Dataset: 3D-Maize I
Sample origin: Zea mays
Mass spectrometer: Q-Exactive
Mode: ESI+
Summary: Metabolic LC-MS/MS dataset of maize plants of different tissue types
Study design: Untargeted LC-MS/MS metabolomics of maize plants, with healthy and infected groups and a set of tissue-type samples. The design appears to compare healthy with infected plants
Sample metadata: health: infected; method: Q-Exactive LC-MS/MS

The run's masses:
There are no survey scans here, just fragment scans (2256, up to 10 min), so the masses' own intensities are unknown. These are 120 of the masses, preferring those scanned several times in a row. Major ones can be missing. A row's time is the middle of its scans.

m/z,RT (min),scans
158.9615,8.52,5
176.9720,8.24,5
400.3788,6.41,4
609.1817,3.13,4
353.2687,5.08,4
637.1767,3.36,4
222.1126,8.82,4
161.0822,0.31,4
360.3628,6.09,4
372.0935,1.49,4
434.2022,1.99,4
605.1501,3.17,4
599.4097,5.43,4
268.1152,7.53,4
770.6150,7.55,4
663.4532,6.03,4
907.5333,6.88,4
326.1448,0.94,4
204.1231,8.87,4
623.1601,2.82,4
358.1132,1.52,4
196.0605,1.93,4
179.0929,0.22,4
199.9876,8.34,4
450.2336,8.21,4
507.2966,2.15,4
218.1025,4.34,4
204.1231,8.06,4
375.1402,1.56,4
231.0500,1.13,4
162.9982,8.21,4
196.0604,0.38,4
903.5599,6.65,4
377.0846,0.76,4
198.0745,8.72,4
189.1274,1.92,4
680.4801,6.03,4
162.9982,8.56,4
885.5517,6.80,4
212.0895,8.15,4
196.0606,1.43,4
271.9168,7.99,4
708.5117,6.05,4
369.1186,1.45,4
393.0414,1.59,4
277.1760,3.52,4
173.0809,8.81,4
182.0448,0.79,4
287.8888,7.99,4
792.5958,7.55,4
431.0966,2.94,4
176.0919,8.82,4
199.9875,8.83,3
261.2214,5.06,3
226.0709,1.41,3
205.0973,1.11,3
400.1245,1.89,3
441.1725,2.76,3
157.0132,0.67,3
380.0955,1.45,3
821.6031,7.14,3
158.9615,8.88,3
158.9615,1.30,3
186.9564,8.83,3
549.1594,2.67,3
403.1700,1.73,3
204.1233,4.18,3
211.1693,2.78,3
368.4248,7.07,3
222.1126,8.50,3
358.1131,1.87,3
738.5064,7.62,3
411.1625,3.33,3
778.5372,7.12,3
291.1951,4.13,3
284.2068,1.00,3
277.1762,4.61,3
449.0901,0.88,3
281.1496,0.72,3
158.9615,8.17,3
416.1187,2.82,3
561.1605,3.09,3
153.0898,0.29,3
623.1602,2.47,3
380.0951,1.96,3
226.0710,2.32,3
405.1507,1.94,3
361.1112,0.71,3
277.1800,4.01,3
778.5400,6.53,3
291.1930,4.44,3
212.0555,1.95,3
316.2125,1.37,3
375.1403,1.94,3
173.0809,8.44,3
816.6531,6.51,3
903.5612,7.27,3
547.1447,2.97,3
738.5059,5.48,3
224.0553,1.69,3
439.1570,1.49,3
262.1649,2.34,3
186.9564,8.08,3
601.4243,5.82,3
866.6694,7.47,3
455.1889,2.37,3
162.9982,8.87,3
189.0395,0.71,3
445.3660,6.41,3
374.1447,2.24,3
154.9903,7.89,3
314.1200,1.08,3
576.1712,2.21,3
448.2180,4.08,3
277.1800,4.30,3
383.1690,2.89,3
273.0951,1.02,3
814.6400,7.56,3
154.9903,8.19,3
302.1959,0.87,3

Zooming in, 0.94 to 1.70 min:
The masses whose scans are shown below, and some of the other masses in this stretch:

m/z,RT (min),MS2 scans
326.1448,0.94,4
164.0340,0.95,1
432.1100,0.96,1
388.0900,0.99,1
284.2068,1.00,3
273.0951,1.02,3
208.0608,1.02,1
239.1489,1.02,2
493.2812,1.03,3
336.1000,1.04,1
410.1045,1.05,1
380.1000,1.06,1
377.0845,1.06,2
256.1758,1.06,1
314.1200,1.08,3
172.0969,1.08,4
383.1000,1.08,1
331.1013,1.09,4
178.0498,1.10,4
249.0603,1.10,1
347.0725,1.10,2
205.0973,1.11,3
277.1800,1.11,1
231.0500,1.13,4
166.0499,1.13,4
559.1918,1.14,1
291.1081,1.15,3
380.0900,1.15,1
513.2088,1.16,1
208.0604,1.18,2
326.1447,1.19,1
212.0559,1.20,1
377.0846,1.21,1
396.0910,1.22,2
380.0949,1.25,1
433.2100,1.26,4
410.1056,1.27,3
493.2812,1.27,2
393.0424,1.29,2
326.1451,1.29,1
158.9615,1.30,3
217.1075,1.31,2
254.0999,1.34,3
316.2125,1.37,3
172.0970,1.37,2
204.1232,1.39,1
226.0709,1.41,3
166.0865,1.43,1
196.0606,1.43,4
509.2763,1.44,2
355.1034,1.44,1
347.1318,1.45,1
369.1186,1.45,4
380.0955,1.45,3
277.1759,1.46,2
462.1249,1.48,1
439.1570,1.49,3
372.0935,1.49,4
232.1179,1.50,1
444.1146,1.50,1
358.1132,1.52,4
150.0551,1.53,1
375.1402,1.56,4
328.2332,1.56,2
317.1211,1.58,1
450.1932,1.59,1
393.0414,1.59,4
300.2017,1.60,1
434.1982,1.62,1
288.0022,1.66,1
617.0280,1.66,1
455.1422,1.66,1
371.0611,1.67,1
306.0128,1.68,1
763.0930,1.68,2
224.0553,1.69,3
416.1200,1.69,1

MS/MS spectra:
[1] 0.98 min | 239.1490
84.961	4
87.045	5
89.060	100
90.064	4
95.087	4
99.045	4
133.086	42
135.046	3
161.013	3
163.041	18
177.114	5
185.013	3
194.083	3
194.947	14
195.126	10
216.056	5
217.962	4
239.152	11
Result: [M+H]+ of C10H22O6; best candidate, uncertain: pentaethylene glycol, OCCOCCOCCOCCOCCO.
Chance of each structure for C10H22O6 [M+H]+: pentaethylene glycol, OCCOCCOCCOCCOCCO 0.65; not listed 0.35
Fragment ions: m/z 89.060 C4H9O2+ (C6H14O4 lost); m/z 133.086 C6H13O3+ (C4H10O3 lost)

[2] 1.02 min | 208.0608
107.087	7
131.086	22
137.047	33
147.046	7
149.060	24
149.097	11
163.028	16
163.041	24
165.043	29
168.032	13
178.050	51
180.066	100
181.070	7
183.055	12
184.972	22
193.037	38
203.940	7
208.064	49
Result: Ion formula probably C10H10NO4+.
Fragment ions: m/z 137.047 C7H7NO2+•; m/z 149.060 C9H9O2+ (CHNO2 lost); m/z 165.043 C8H7NO3+•; m/z 178.050 C9H8NO3+ (CH2O lost); m/z 180.066 C9H10NO3+ (CO lost); m/z 193.037 C9H7NO4+•

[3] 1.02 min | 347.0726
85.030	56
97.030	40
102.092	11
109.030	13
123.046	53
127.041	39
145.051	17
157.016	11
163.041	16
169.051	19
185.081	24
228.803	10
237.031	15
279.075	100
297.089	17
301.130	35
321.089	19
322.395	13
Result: By mass alone: 169.051 C9H5N4+, 145.051 C7H5N4+, 102.092 C5H12NO+. No confident formula. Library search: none.

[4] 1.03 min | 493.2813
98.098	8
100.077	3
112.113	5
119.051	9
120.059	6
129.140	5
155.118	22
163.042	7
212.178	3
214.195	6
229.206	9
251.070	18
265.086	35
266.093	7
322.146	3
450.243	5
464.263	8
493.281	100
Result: [M+H]+ of C28H36N4O4; a weak lead is O=C1C2c3cc(ccc3OC2c2ccc(O)cc2)C2CC(O)=NCCCN1CCCCNCCCN2 or something close to it. Likely class: 2-arylbenzofuran flavonoids. A better scan would help confirm this.
Chance of each structure for C28H36N4O4 [M+H]+: O=C1C2c3cc(ccc3OC2c2ccc(O)cc2)C2CC(O)=NCCCN1CCCCNCCCN2 0.30; O=C1CC2NCCCCNCCCN(CCCN1)C(=O)C1c3cc2ccc3OC1c1ccc(O)cc1 0.07; O=C1CC2NCCCNCCCCN(CCCN1)C(=O)C=Cc1ccc(O)c(c1)Oc1ccc2cc1 0.06; O=C1CC2NCCCNCCCCN(CCCN1)C(=O)C1c3c(cccc32)OC1c1ccc(O)cc1 0.05; not listed 0.52
Fragment ions: m/z 100.077 C5H10NO+; m/z 129.140 C7H17N2+; m/z 155.118 C8H15N2O+; m/z 251.070 C16H11O3+; m/z 265.086 C17H13O3+; m/z 266.093 C15H12N3O2+; m/z 322.146 C20H20NO3+ (C8H17N3O lost); m/z 493.281 C28H37N4O4+ precursor

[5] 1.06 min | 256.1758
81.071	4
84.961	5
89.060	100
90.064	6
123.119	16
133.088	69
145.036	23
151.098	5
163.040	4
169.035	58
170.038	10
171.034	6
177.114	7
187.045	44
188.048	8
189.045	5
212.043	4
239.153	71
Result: Comes out with scan 1, and together they fit one molecule, C10H22O6, as [M+H]+ there and [M+NH4]+ here. That would make the ion C10H26NO6+.

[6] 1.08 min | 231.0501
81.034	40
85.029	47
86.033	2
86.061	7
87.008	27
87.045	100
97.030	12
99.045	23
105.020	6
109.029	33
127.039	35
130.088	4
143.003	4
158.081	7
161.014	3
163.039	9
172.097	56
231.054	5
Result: Ion formula probably C9H11O7+. May be an in-source fragment.
Fragment ions: m/z 81.034 C5H5O+ (C4H6O6 lost); m/z 85.029 C4H5O2+ (C5H6O5 lost); m/z 87.008 C3H3O3+ (C6H8O4 lost); m/z 87.045 C4H7O2+ (C5H4O5 lost); m/z 99.045 C5H7O2+ (C4H4O5 lost); m/z 109.029 C6H5O2+ (C3H6O5 lost); m/z 127.039 C6H7O3+ (C3H4O4 lost)

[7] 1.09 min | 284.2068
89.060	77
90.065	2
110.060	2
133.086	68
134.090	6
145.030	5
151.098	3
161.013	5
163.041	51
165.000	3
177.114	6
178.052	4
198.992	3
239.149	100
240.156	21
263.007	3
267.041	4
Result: [M+NH4]+ of C12H26O6; best candidate, uncertain: 3,6,9,12,15-Pentaoxaheptadecan-1-ol, CCOCCOCCOCCOCCOCCO. Likely class: Organooxygen compounds. A better scan would help confirm this.
Chance of each structure for C12H26O6 [M+NH4]+: 3,6,9,12,15-Pentaoxaheptadecan-1-ol, CCOCCOCCOCCOCCOCCO 0.50; not listed 0.50
Fragment ions: m/z 89.060 C4H9O2+; m/z 133.086 C6H13O3+; m/z 239.149 C10H23O6+ (C2H7N lost)

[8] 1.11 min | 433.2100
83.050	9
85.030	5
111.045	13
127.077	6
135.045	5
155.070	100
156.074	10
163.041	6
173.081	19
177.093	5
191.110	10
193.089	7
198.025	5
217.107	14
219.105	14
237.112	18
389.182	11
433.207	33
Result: By mass alone: 155.070 C8H11O3+, 111.045 C6H7O2+, 83.050 C5H7O+. No confident formula. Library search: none.

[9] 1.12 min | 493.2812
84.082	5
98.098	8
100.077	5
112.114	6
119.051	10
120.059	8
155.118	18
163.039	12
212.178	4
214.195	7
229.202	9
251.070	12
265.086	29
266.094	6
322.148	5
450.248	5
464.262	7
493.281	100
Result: [M+H]+ of C28H36N4O4; a weak lead is O=C1C2c3cc(ccc3OC2c2ccc(O)cc2)C2CC(O)=NCCCN1CCCCNCCCN2 or something close to it. A better scan would help confirm this.
Chance of each structure for C28H36N4O4 [M+H]+: O=C1C2c3cc(ccc3OC2c2ccc(O)cc2)C2CC(O)=NCCCN1CCCCNCCCN2 0.30; O=C1CC2NCCCCNCCCN(CCCN1)C(=O)C1c3cc2ccc3OC1c1ccc(O)cc1 0.07; O=C1CC2NCCCNCCCCN(CCCN1)C(=O)C=Cc1ccc(O)c(c1)Oc1ccc2cc1 0.06; O=C1CC2NCCCNCCCCN(CCCN1)C(=O)C1c3c(cccc32)OC1c1ccc(O)cc1 0.05; not listed 0.52
Fragment ions: m/z 155.118 C8H15N2O+; m/z 163.039 C9H7O3+; m/z 229.202 C11H25N4O+; m/z 251.070 C16H11O3+; m/z 265.086 C17H13O3+; m/z 266.094 C17H14O3+•; m/z 493.281 C28H37N4O4+ precursor

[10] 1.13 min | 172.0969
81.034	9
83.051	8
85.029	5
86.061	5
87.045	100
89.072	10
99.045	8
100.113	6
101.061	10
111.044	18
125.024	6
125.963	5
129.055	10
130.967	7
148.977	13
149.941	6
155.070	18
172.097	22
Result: Ion formula probably C8H14NO3+.
Fragment ions: m/z 81.034 C5H5O+ (C3H9NO2 lost); m/z 85.029 C4H5O2+ (C4H9NO lost); m/z 87.045 C4H7O2+ (C4H7NO lost); m/z 99.045 C5H7O2+ (C3H7NO lost); m/z 100.113 C6H14N+ (C2O3 lost); m/z 111.044 C6H7O2+ (C2H7NO lost); m/z 129.055 C6H9O3+ (C2H5N lost); m/z 155.070 C8H11O3+ (NH3 lost); m/z 172.097 C8H14NO3+ precursor

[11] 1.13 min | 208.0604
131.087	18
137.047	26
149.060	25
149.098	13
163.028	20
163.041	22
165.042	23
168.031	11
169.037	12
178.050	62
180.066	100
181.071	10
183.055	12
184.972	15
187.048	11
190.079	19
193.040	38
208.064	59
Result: Mass differences fit CO to 180.066, CH2O to 178.050. No confident formula. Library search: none.

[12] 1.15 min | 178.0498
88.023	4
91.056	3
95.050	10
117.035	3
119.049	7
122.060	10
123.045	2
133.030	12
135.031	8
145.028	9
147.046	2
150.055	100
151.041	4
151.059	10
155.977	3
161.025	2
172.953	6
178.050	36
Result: Composition C9H8NO3+; not identified further. A better scan would help confirm this.
Chance of each structure: 5-Methoxyisatin, COc1ccc2c(c1)C(=O)C(=O)N2 as [M+H]+ 0.09; 2-Hydroxy-7-methoxy-2H-1,4-benzoxazin-3(4H)-one, COc1ccc2c(c1)OC(O)C(=O)N2 as [M+H-H2O]+ 0.03; not listed 0.88
Fragment ions: m/z 95.050 C6H7O+ (C3HNO2 lost); m/z 119.049 C8H7O+ (CHNO2 lost); m/z 122.060 C7H8NO+ (C2O2 lost); m/z 150.055 C8H8NO2+ (CO lost); m/z 178.050 C9H8NO3+ precursor

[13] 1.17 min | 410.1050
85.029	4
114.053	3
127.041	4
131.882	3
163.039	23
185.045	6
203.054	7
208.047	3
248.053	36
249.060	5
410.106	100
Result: Ion formula probably C16H21NNaO10+.
Fragment ions: m/z 85.029 C4H5O2+; m/z 114.053 C3H9NNaO2+; m/z 163.039 C9H7O3+; m/z 185.045 C8H9O5+; m/z 203.054 C8H11O6+; m/z 248.053 C10H11NNaO5+ (C6H10O5 lost); m/z 410.106 C16H21NNaO10+ precursor

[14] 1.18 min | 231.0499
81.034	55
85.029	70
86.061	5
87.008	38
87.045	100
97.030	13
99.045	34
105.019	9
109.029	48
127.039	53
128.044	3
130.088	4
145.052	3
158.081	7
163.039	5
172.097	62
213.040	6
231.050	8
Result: Ion formula probably C9H11O7+.
Chance of each structure for C9H14O9 [M+H-2H2O]+: O=C(O)CC(=O)OCC1OC(O)C(O)C(O)C1O 0.43; not listed 0.57
Fragment ions: m/z 81.034 C5H5O+ (C4H6O6 lost); m/z 85.029 C4H5O2+ (C5H6O5 lost); m/z 87.008 C3H3O3+ (C6H8O4 lost); m/z 87.045 C4H7O2+ (C5H4O5 lost); m/z 99.045 C5H7O2+ (C4H4O5 lost); m/z 105.019 C3H5O4+ (C6H6O3 lost); m/z 109.029 C6H5O2+ (C3H6O5 lost); m/z 127.039 C6H7O3+ (C3H4O4 lost); m/z 213.040 C9H9O6+ (H2O lost); m/z 231.050 C9H11O7+ precursor

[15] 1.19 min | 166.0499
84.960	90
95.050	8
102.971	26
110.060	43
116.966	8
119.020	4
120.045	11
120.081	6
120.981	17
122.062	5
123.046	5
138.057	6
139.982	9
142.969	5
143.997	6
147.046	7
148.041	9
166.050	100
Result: Composition C8H8NO3+; not identified further. May be an in-source fragment.

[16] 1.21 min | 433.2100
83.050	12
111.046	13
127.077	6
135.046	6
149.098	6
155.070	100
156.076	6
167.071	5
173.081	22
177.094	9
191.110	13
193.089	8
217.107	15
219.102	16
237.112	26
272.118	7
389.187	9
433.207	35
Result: By mass alone: 155.070 C8H11O3+, 83.050 C5H7O+. No confident formula. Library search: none.

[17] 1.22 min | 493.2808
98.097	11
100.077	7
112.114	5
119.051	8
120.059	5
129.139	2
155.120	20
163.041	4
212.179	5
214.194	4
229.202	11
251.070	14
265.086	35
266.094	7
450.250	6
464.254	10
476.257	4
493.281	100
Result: [M+H]+ of C28H36N4O4; a weak lead is O=C1C2c3cc(ccc3OC2c2ccc(O)cc2)C2CC(O)=NCCCN1CCCCNCCCN2 or something close to it.
Chance of each structure for C28H36N4O4 [M+H]+: O=C1C2c3cc(ccc3OC2c2ccc(O)cc2)C2CC(O)=NCCCN1CCCCNCCCN2 0.35; O=C1CC2NCCCNCCCCN(CCCN1)C(=O)C=Cc1ccc(O)c(c1)Oc1ccc2cc1 0.12; O=C1CC2NCCCNCCCCN(CCCN1)C(=O)C1c3c(cccc32)OC1c1ccc(O)cc1 0.11; O=C1CC2NCCCCNCCCN(CCCN1)C(=O)C1c3cc2ccc3OC1c1ccc(O)cc1 0.06; not listed 0.36
Fragment ions: m/z 98.097 C6H12N+; m/z 129.139 C7H17N2+; m/z 229.202 C11H25N4O+; m/z 251.070 C16H11O3+; m/z 265.086 C17H13O3+; m/z 464.254 C27H34N3O4+ (CH3N lost); m/z 476.257 C28H34N3O4+ (NH3 lost); m/z 493.281 C28H37N4O4+ precursor

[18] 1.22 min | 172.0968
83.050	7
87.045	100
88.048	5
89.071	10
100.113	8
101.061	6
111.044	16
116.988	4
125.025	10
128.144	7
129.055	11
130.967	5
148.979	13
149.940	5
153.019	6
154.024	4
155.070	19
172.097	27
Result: Ion formula probably C8H14NO3+. A better scan would help confirm this.
Fragment ions: m/z 83.050 C5H7O+ (C3H7NO2 lost); m/z 87.045 C4H7O2+ (C4H7NO lost); m/z 100.113 C6H14N+ (C2O3 lost); m/z 111.044 C6H7O2+ (C2H7NO lost); m/z 129.055 C6H9O3+ (C2H5N lost); m/z 155.070 C8H11O3+ (NH3 lost); m/z 172.097 C8H14NO3+ precursor

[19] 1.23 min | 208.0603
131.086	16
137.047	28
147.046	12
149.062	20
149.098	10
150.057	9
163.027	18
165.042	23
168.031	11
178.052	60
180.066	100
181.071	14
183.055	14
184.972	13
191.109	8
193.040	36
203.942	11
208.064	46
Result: Ion formula probably C10H10NO4+.

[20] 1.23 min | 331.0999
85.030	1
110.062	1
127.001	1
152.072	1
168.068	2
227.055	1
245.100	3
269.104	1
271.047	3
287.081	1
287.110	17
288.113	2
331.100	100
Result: Ion formula probably C12H20NaO9+.
Fragment ions: m/z 227.055 C10H11O6+; m/z 245.100 C9H18NaO6+ (C3H2O3 lost); m/z 287.110 C11H20NaO7+ (CO2 lost); m/z 331.100 C12H20NaO9+ precursor

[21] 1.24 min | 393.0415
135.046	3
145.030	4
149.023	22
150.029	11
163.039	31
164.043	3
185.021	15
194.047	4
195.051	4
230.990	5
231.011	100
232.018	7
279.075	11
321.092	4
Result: [M+Na]+ of C15H14O11; best candidate, uncertain: 2-O-Caffeoylhydroxycitric acid, O=C(O)CC(O)(C(=O)O)C(OC(=O)C=Cc1ccc(O)c(O)c1)C(=O)O.
Chance of each structure for C15H14O11 [M+Na]+: 2-O-Caffeoylhydroxycitric acid, O=C(O)CC(O)(C(=O)O)C(OC(=O)C=Cc1ccc(O)c(O)c1)C(=O)O 0.58; not listed 0.42
Fragment ions: m/z 149.023 C8H5O3+; m/z 163.039 C9H7O3+; m/z 185.021 C9H6NaO3+; m/z 231.011 C6H8NaO8+ (C9H6O3 lost)

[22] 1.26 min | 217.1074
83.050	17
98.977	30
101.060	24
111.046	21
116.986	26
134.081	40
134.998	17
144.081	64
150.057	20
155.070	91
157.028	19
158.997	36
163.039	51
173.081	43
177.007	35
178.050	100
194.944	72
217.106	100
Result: Ion formula probably C10H17O5+. Much of the strong signal is not assigned to this ion.

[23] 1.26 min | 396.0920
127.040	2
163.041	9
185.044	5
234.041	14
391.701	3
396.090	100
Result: [M+Na]+ of C15H19NO10; a weak lead is DIMBOA + O-Hex, COc1ccc2c(c1)OC(OC1OC(CO)C(O)C(O)C1O)C(=O)N2O or something close to it. A better scan would help confirm this.
Fragment ions: m/z 127.040 C6H7O3+; m/z 185.044 C8H9O5+; m/z 234.041 C11H8NO5+; m/z 396.090 C15H19NNaO10+ precursor

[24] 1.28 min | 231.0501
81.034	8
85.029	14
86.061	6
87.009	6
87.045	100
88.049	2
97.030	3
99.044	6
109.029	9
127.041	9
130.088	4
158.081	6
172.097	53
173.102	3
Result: Ion formula probably C9H11O7+. May be an in-source fragment.
Fragment ions: m/z 81.034 C5H5O+ (C4H6O6 lost); m/z 85.029 C4H5O2+ (C5H6O5 lost); m/z 87.045 C4H7O2+ (C5H4O5 lost); m/z 99.044 C5H7O2+ (C4H4O5 lost); m/z 109.029 C6H5O2+ (C3H6O5 lost)

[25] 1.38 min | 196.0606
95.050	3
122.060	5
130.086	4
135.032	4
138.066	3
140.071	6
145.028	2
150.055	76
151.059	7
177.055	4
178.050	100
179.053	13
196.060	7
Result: Composition C9H10NO4+; not identified further.
Fragment ions: m/z 122.060 C7H8NO+ (C2H2O3 lost); m/z 140.071 C7H10NO2+ (C2O2 lost); m/z 150.055 C8H8NO2+ (CH2O2 lost); m/z 178.050 C9H8NO3+ (H2O lost); m/z 196.060 C9H10NO4+ precursor

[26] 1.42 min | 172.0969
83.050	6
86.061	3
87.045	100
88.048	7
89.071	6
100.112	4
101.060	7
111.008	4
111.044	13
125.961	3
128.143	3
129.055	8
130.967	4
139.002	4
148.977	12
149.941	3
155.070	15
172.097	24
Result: Composition C8H14NO3+; not identified further.
Fragment ions: m/z 83.050 C5H7O+ (C3H7NO2 lost); m/z 87.045 C4H7O2+ (C4H7NO lost); m/z 101.060 C5H9O2+ (C3H5NO lost); m/z 111.044 C6H7O2+ (C2H7NO lost); m/z 129.055 C6H9O3+ (C2H5N lost); m/z 155.070 C8H11O3+ (NH3 lost); m/z 172.097 C8H14NO3+ precursor

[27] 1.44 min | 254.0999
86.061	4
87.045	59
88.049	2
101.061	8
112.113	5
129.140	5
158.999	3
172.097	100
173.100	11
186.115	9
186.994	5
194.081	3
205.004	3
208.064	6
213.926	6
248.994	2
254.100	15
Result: Likely formula C10H17NO5 ([M+Na]+, ion C10H17NNaO5+). Likely class: Carboxylic acids and derivatives. This ion alone may not settle the call.
Fragment ions: m/z 87.045 C4H7O2+ (C6H10NNaO3 lost); m/z 172.097 C8H14NO3+ (C2H3NaO2 lost); m/z 254.100 C10H17NNaO5+ precursor

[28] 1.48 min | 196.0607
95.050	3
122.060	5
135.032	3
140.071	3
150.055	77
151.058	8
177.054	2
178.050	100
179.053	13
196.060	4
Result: Composition C9H10NO4+; not identified further.
Fragment ions: m/z 122.060 C7H8NO+ (C2H2O3 lost); m/z 150.055 C8H8NO2+ (CH2O2 lost); m/z 178.050 C9H8NO3+ (H2O lost); m/z 196.060 C9H10NO4+ precursor

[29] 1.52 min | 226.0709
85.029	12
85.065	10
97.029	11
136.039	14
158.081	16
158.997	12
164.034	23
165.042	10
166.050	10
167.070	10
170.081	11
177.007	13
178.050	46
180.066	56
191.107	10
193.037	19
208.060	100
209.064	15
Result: Likely formula C10H11NO5 ([M+H]+, ion C10H12NO5+).
Chance of each structure for C10H11NO5 [M+H]+: HM2BOA, COc1ccc2c(c1OC)OC(O)C(=O)N2 0.25; COc1c(CO)ccc2c1OC(O)C(=O)N2 0.05; 7-amino-3-hydroxy-4,6-dimethoxy-3H-2-benzofuran-1-one, COc1cc(OC)c2c(c1N)C(=O)OC2O 0.03; not listed 0.67
Fragment ions: m/z 85.029 C4H5O2+ (C6H7NO3 lost); m/z 85.065 C5H9O+ (C5H3NO4 lost); m/z 97.029 C5H5O2+ (C5H7NO3 lost); m/z 136.039 C7H6NO2+ (C3H6O3 lost); m/z 164.034 C8H6NO3+ (C2H6O2 lost); m/z 166.050 C8H8NO3+ (C2H4O2 lost); m/z 167.070 C9H11O3+ (CHNO2 lost); m/z 170.081 C8H12NO3+ (C2O2 lost); m/z 178.050 C9H8NO3+ (CH4O2 lost); m/z 180.066 C9H10NO3+ (CH2O2 lost); m/z 193.037 C9H7NO4+•; m/z 208.060 C10H10NO4+ (H2O lost)

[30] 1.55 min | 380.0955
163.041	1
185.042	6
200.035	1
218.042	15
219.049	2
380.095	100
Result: Likely formula C15H19NO9 ([M+Na]+, ion C15H19NNaO9+).
Fragment ions: m/z 185.042 C6H10NaO5+ (C9H9NO4 lost); m/z 200.035 C11H6NO3+; m/z 218.042 C9H9NNaO4+ (C6H10O5 lost); m/z 380.095 C15H19NNaO9+ precursor

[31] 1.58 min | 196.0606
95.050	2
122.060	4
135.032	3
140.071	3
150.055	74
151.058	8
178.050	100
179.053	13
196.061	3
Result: Composition C9H10NO4+; not identified further.
Fragment ions: m/z 122.060 C7H8NO+ (C2H2O3 lost); m/z 150.055 C8H8NO2+ (CH2O2 lost); m/z 178.050 C9H8NO3+ (H2O lost); m/z 196.061 C9H10NO4+ precursor

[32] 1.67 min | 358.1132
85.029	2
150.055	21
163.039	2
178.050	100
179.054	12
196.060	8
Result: Comes out with scan 30, and the two masses fit one molecule, C15H19NO9, as [M+Na]+ there and [M+H]+ here. Likely HMBOA + O-Hex, COc1ccc2c(c1)OC(OC1OC(CO)C(O)C(O)C1O)C(=O)N2 or a close isomer (C15H19NO9, [M+H]+).
Fragment ions: m/z 150.055 C8H8NO2+; m/z 178.050 C9H8NO3+ (C6H12O6 lost); m/z 196.060 C9H10NO4+ (C6H10O5 lost)

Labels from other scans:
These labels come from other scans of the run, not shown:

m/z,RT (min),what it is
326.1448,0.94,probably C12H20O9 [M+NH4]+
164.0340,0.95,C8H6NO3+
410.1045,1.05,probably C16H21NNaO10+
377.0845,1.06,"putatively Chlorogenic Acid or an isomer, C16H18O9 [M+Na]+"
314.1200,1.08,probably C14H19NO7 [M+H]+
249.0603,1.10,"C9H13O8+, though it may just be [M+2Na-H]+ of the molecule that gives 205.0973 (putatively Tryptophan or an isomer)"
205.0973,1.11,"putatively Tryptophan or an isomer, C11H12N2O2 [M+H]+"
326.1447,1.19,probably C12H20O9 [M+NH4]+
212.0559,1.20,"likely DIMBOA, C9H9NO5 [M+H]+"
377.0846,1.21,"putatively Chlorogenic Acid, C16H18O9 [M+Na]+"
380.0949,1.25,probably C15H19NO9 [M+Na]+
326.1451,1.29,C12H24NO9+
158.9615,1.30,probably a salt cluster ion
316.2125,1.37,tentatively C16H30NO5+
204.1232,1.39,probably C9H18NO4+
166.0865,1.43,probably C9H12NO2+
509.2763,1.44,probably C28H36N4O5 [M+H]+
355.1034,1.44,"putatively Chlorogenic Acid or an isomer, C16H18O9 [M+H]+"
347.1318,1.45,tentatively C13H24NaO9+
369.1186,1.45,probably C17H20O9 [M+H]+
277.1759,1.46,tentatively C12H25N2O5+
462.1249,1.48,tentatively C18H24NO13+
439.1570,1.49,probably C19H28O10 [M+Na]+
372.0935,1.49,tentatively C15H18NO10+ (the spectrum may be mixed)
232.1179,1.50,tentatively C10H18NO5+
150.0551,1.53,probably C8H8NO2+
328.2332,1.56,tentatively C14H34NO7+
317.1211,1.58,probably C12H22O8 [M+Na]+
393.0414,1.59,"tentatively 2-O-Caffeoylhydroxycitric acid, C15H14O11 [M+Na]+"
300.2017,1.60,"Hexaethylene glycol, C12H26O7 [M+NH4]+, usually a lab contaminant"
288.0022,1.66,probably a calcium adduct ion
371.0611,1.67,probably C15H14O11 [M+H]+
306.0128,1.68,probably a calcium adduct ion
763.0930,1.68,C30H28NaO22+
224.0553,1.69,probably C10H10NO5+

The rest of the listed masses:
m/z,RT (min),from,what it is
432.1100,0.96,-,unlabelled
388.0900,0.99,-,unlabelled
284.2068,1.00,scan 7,"tentatively 3,6,9,12,15-Pentaoxaheptadecan-1-ol, C12H26O6 [M+NH4]+, usually a lab contaminant"
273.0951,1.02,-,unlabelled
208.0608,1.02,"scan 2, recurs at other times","tentatively C10H10NO4+ (perhaps background, or a peak's tail)"
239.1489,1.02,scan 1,"tentatively pentaethylene glycol, C10H22O6 [M+H]+, usually a lab contaminant"
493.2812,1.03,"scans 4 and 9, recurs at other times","tentatively O=C1C2c3cc(ccc3OC2c2ccc(O)cc2)C2CC(O)=NCCCN1CCCCNCCCN2 or an isomer, C28H36N4O4 [M+H]+ (perhaps background, or a peak's tail)"
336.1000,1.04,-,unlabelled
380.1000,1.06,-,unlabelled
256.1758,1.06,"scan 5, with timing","probably [M+NH4]+ of the molecule that gives 239.1489 (tentatively pentaethylene glycol), usually a lab contaminant"
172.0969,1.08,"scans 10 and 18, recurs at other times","tentatively C8H14NO3+ (perhaps background, or a peak's tail)"
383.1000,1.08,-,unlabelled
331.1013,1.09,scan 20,tentatively C12H20NaO9+
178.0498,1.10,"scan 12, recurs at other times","probably C9H8NO3+ (perhaps background, or a peak's tail)"
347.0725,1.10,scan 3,unlabelled
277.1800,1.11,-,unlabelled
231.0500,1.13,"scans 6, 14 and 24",tentatively C9H11O7+
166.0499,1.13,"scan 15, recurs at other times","probably C8H8NO3+ (perhaps background, or a peak's tail)"
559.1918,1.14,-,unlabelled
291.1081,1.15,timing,probably [M+H-H2O]+ of the molecule that gives 326.1447 (C12H20O9)
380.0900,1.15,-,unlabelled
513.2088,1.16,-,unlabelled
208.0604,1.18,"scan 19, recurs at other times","tentatively C10H10NO4+ (perhaps background, or a peak's tail)"
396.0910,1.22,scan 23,"tentatively DIMBOA + O-Hex or an isomer, C15H19NO10 [M+Na]+"
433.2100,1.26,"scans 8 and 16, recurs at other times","unlabelled (perhaps background, or a peak's tail)"
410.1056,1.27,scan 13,tentatively C16H21NNaO10+
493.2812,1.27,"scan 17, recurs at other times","tentatively O=C1C2c3cc(ccc3OC2c2ccc(O)cc2)C2CC(O)=NCCCN1CCCCNCCCN2 or an isomer, C28H36N4O4 [M+H]+ (perhaps background, or a peak's tail)"
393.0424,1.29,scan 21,"tentatively 2-O-Caffeoylhydroxycitric acid, C15H14O11 [M+Na]+"
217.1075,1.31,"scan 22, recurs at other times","tentatively C10H17O5+ (the spectrum may be mixed) (perhaps background, or a peak's tail)"
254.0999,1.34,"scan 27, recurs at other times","probably C10H17NO5 [M+Na]+ (perhaps background, or a peak's tail)"
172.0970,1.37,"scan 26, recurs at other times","C8H14NO3+ (perhaps background, or a peak's tail)"
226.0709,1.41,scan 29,probably C10H11NO5 [M+H]+
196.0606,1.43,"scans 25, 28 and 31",C9H10NO4+
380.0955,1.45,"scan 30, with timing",probably [M+Na]+ of the molecule that gives 358.1132 (likely HMBOA + O-Hex or an isomer)
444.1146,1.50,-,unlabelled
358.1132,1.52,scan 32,"likely HMBOA + O-Hex or an isomer, C15H19NO9 [M+H]+"
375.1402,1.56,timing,probably [M+NH4]+ of the molecule that gives 358.1132 (likely HMBOA + O-Hex or an isomer)
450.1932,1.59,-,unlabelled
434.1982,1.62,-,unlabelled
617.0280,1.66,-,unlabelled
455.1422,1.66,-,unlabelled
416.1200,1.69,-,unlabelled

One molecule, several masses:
- At 1.02 min, 2 masses probably come from one molecule, tentatively pentaethylene glycol (C10H22O6), usually a lab contaminant: 239.1489 [M+H]+ and 256.1758 [M+NH4]+.
- At 1.19 min, 2 masses probably come from one molecule, C12H20O9: 326.1447 [M+NH4]+ and 291.1081 [M+H-H2O]+.
- At 1.52 min, 3 masses probably come from one molecule, likely HMBOA + O-Hex or an isomer (C15H19NO9): 358.1132 [M+H]+, 380.0955 [M+Na]+ and 375.1402 [M+NH4]+.